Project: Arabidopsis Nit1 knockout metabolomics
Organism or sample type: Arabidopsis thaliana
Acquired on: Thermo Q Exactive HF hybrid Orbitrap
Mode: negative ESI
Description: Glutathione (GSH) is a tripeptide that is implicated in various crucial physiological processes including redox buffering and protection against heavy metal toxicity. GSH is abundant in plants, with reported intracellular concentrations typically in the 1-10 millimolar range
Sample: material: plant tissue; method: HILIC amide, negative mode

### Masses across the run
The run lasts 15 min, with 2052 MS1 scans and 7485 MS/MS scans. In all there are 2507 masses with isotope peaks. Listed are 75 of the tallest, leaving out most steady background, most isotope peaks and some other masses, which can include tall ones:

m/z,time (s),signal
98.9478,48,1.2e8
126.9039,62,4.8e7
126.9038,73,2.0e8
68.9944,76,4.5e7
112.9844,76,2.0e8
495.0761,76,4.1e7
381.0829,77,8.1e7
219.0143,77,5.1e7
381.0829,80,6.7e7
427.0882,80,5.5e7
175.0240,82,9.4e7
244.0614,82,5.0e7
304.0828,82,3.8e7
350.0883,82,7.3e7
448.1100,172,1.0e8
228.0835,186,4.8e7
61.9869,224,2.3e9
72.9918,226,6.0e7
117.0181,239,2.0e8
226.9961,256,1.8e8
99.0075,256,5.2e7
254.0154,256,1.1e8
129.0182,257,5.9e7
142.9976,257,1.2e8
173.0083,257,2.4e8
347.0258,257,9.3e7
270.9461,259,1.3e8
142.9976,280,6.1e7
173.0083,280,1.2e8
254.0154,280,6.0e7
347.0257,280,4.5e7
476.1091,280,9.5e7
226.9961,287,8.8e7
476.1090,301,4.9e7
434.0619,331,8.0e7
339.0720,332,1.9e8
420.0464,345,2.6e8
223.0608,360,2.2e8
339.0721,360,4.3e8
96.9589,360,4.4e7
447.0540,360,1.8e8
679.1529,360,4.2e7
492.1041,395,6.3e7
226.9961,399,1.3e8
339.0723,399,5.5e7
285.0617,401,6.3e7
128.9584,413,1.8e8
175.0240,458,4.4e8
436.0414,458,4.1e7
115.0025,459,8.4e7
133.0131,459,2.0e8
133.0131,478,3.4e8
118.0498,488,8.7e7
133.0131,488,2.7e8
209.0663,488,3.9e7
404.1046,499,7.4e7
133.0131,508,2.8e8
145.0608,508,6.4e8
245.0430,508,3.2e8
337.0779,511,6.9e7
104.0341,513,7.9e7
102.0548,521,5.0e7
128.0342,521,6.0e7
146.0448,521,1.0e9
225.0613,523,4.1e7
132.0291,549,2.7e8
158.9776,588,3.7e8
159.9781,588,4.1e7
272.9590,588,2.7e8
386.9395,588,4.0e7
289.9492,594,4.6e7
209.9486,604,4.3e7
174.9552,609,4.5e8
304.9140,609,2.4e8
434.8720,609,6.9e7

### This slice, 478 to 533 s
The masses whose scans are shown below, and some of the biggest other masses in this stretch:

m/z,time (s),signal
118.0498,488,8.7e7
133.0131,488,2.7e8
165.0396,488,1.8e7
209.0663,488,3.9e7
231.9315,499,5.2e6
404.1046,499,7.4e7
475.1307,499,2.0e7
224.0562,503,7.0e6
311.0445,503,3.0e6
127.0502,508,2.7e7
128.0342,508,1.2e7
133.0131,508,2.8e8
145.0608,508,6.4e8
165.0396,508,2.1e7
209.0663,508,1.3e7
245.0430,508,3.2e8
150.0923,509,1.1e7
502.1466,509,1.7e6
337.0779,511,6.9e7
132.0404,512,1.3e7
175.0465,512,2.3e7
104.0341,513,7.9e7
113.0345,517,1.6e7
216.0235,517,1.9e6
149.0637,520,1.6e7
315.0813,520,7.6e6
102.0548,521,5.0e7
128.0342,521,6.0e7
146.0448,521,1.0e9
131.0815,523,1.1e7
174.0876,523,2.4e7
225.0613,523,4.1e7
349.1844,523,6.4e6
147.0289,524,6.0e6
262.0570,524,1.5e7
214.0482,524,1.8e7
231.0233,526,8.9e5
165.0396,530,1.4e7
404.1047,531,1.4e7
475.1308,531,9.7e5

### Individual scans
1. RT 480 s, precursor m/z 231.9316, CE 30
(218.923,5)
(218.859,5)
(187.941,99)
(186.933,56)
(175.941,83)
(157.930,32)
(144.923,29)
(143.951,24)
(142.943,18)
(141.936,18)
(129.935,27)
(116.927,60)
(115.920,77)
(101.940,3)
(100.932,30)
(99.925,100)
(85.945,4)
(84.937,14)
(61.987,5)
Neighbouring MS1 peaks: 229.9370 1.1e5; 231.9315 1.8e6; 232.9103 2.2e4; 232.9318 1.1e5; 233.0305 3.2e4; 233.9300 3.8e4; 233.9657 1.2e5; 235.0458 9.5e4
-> Reads as inorganic or metal-containing ion.

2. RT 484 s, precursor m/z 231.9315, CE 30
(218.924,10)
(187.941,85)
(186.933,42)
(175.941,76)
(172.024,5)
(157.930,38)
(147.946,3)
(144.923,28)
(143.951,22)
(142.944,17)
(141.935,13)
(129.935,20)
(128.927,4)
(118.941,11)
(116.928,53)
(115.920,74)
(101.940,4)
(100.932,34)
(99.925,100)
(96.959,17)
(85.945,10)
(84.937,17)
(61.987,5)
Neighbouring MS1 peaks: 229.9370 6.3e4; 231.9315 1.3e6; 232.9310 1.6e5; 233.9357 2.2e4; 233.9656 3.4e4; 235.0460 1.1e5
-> Reads as inorganic or metal-containing ion.

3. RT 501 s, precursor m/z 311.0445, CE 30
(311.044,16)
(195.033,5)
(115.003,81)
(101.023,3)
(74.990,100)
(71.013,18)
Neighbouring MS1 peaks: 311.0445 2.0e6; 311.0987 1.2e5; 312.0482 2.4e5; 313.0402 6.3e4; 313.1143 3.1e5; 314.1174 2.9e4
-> C10H15O9S-; most likely C10H16O9S as [M-H]-. No structure assigned.
Peaks: 311.044 C10H15O9S- (precursor) | 115.003 C4H3O4- | 74.990 C2H3OS- | 71.013 C3H3O2-
Possible structures for C10H16O9S [M-H]- (probability): O=C(O)CC(SC1OC(CO)C(O)C(O)C1O)C(=O)O (in silico) (0.22) | other (0.78)

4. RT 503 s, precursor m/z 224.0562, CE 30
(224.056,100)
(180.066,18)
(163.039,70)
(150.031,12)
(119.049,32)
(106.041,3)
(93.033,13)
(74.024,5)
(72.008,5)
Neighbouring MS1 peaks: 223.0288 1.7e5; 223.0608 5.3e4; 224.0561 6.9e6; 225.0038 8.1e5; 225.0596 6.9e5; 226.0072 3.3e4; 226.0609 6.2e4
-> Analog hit: Tyrosine | NC(Cc1ccc(O)cc1)C(=O)O | [M-H]- | delta +43.9898 | +CO2. That gives C10H11NO5 ([M-H]-). Suggests a carboxyl group added. The link is tentative.
Peaks: 224.056 C10H10NO5- (precursor) | 180.066 C9H10NO3- loss of CO2 | 163.039 C9H7O3- loss of CH3NO2 | 150.031 C8H6O3-• | 119.049 C8H7O- | 93.033 C6H5O- | 74.024 C2H4NO2- | 72.008 C2H2NO2-

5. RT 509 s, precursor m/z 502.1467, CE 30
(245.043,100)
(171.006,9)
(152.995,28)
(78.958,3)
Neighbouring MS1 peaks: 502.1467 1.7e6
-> Formula candidates: C21H29NO11P- 0.27.

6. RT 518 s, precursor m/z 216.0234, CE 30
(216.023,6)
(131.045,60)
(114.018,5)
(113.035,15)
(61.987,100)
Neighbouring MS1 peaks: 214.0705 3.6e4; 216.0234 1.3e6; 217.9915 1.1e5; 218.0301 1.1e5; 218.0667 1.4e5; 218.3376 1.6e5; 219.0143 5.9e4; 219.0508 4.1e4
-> Low-mass fragments fit 114.018 C4H4NO3-, 113.035 C4H5N2O2-.

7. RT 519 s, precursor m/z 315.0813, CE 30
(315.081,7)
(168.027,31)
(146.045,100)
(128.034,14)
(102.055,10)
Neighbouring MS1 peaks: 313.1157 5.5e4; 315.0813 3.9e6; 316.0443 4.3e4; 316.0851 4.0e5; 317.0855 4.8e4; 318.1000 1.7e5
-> Formula candidates: C12H15N2O8- 0.12. Low-mass fragments fit 128.034 C5H6NO3-, 102.055 C4H8NO2-.

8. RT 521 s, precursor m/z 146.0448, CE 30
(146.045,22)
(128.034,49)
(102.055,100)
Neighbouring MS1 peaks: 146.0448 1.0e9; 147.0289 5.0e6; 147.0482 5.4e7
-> C5H9NO4, seen as [M-H]-; assigned to glutamic acid, NC(CCC(=O)O)C(=O)O. Class: Carboxylic acids and derivatives.
Peaks: 146.045 C5H8NO4- (precursor) | 128.034 C5H6NO3- loss of H2O | 102.055 C4H8NO2- loss of CO2
Possible structures for C5H9NO4 [M-H]- (probability): glutamic acid, NC(CCC(=O)O)C(=O)O (0.96) | other (0.04)

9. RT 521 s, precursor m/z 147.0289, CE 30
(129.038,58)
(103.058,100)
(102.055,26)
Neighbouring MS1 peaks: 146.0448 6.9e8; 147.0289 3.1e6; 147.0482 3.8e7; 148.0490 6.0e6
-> Ion formula C5H7O5-; adduct and structure open. Much of the strong signal is not assigned to this ion. The spectrum may be mixed.

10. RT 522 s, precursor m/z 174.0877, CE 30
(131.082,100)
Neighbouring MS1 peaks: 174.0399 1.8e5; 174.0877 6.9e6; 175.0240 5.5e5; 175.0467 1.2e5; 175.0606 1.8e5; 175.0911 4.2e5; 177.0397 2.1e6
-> C6H12N3O3-; most likely C6H13N3O3 as [M-H]-. No structure assigned. A better scan would help confirm this.
Peaks: 131.082 C5H11N2O2- loss of HNCO
Possible structures for C6H13N3O3 [M-H]- (probability): Citrulline, NC(=O)NCCCC(N)C(=O)O (0.13) | 5-amino-2-(carbamoylamino)pentanoic acid, NCCCC(NC(N)=O)C(=O)O (0.03) | other (0.84)

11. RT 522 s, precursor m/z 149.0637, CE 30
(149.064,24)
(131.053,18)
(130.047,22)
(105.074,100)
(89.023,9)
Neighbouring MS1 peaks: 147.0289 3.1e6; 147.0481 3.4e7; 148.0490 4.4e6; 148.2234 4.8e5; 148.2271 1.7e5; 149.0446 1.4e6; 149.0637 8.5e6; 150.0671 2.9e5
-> Formula candidates: C6H13O2S- 0.75. Under C6H13O2S-: peaks explained: 131.053 C6H11OS-, 105.074 C5H13S-. Neutral losses: H2O to 131.053, CO2 to 105.074.

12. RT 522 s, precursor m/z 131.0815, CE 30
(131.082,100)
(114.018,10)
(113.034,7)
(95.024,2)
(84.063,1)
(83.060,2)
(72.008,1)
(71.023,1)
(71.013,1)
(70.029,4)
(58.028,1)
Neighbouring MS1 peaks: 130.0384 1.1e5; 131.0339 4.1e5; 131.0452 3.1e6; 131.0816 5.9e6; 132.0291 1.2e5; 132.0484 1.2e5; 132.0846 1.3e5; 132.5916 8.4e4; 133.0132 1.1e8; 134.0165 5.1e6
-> Comes out with scan 10, whose fragments include this mass, so it may be a piece broken off in the ion source. Without that clue: Ion formula C5H11N2O2-; adduct and structure open.

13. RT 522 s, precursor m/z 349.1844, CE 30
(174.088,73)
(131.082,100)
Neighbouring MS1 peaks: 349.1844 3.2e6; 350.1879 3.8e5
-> Best ion formula, uncertain: C12H25N6O6-. Class: Carboxylic acids and derivatives.
Peaks: 174.088 C6H12N3O3- | 131.082 C5H11N2O2-

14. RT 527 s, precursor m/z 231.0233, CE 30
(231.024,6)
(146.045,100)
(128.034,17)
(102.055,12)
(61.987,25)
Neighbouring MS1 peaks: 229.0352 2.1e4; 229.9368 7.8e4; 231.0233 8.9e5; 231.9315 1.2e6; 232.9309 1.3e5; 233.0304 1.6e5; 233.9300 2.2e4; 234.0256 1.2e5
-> Low-mass fragments fit 128.034 C5H6NO3-.

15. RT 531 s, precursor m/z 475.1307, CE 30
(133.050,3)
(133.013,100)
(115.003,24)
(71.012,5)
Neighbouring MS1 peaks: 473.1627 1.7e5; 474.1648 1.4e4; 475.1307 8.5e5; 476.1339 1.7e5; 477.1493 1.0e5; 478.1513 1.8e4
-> Best ion formula, uncertain: C16H27O16-.
Peaks: 133.013 C4H5O5- | 115.003 C4H3O4- | 71.012 C3H3O2-

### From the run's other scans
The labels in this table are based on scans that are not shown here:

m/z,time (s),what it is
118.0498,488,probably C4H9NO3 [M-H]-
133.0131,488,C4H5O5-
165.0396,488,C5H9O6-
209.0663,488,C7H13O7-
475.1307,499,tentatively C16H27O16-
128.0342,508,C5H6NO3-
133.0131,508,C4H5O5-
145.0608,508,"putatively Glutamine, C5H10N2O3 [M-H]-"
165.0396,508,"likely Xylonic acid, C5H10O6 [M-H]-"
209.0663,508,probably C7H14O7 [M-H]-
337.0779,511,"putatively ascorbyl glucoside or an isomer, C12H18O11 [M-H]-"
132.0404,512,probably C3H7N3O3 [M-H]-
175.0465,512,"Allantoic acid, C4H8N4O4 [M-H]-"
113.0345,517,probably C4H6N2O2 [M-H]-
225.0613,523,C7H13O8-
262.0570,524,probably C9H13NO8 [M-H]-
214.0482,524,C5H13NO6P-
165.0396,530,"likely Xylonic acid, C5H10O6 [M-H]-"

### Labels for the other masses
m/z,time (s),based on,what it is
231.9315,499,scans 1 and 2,probably an inorganic or metal-containing ion
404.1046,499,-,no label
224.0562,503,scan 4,probably C10H11NO5 [M-H]-
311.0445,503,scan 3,probably C10H16O9S [M-H]-
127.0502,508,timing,probably [M-H-H2O]- of the molecule that gives 145.0608 (putatively Glutamine)
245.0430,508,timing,probably [M+Cl]- of the molecule that gives 209.0663 (C7H14O7)
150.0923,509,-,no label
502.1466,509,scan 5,no label
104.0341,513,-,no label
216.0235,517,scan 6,no label
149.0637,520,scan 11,no label
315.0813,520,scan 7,no label
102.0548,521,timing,probably an in-source fragment of the molecule that gives 146.0448 (glutamic acid)
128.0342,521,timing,probably [M-H-H2O]- of the molecule that gives 146.0448 (glutamic acid)
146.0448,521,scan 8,"glutamic acid, C5H9NO4 [M-H]-"
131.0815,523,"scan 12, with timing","C5H11N2O2-, probably an in-source fragment of the molecule that gives 174.0876 (C6H13N3O3)"
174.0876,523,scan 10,probably C6H13N3O3 [M-H]-
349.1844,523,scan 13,tentatively C12H25N6O6-
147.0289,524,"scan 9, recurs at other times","probably C5H7O5- (the spectrum may be mixed) (perhaps background, or a peak's tail)"
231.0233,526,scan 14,no label
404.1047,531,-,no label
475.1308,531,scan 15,tentatively C16H27O16-

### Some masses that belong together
- At 508 s, 2 masses probably come from one molecule, putatively Glutamine (C5H10N2O3): 145.0608 [M-H]- and 127.0502 [M-H-H2O]-.
- At 508 s, 2 masses probably come from one molecule, C7H14O7: 209.0663 [M-H]- and 245.0430 [M+Cl]-.
- At 521 s, 3 masses probably come from one molecule, glutamic acid (C5H9NO4): 146.0448 [M-H]-, 128.0342 [M-H-H2O]- and 102.0548 fragment.
- At 523 s, 2 masses probably come from one molecule, C6H13N3O3: 174.0876 [M-H]- and 131.0815 fragment.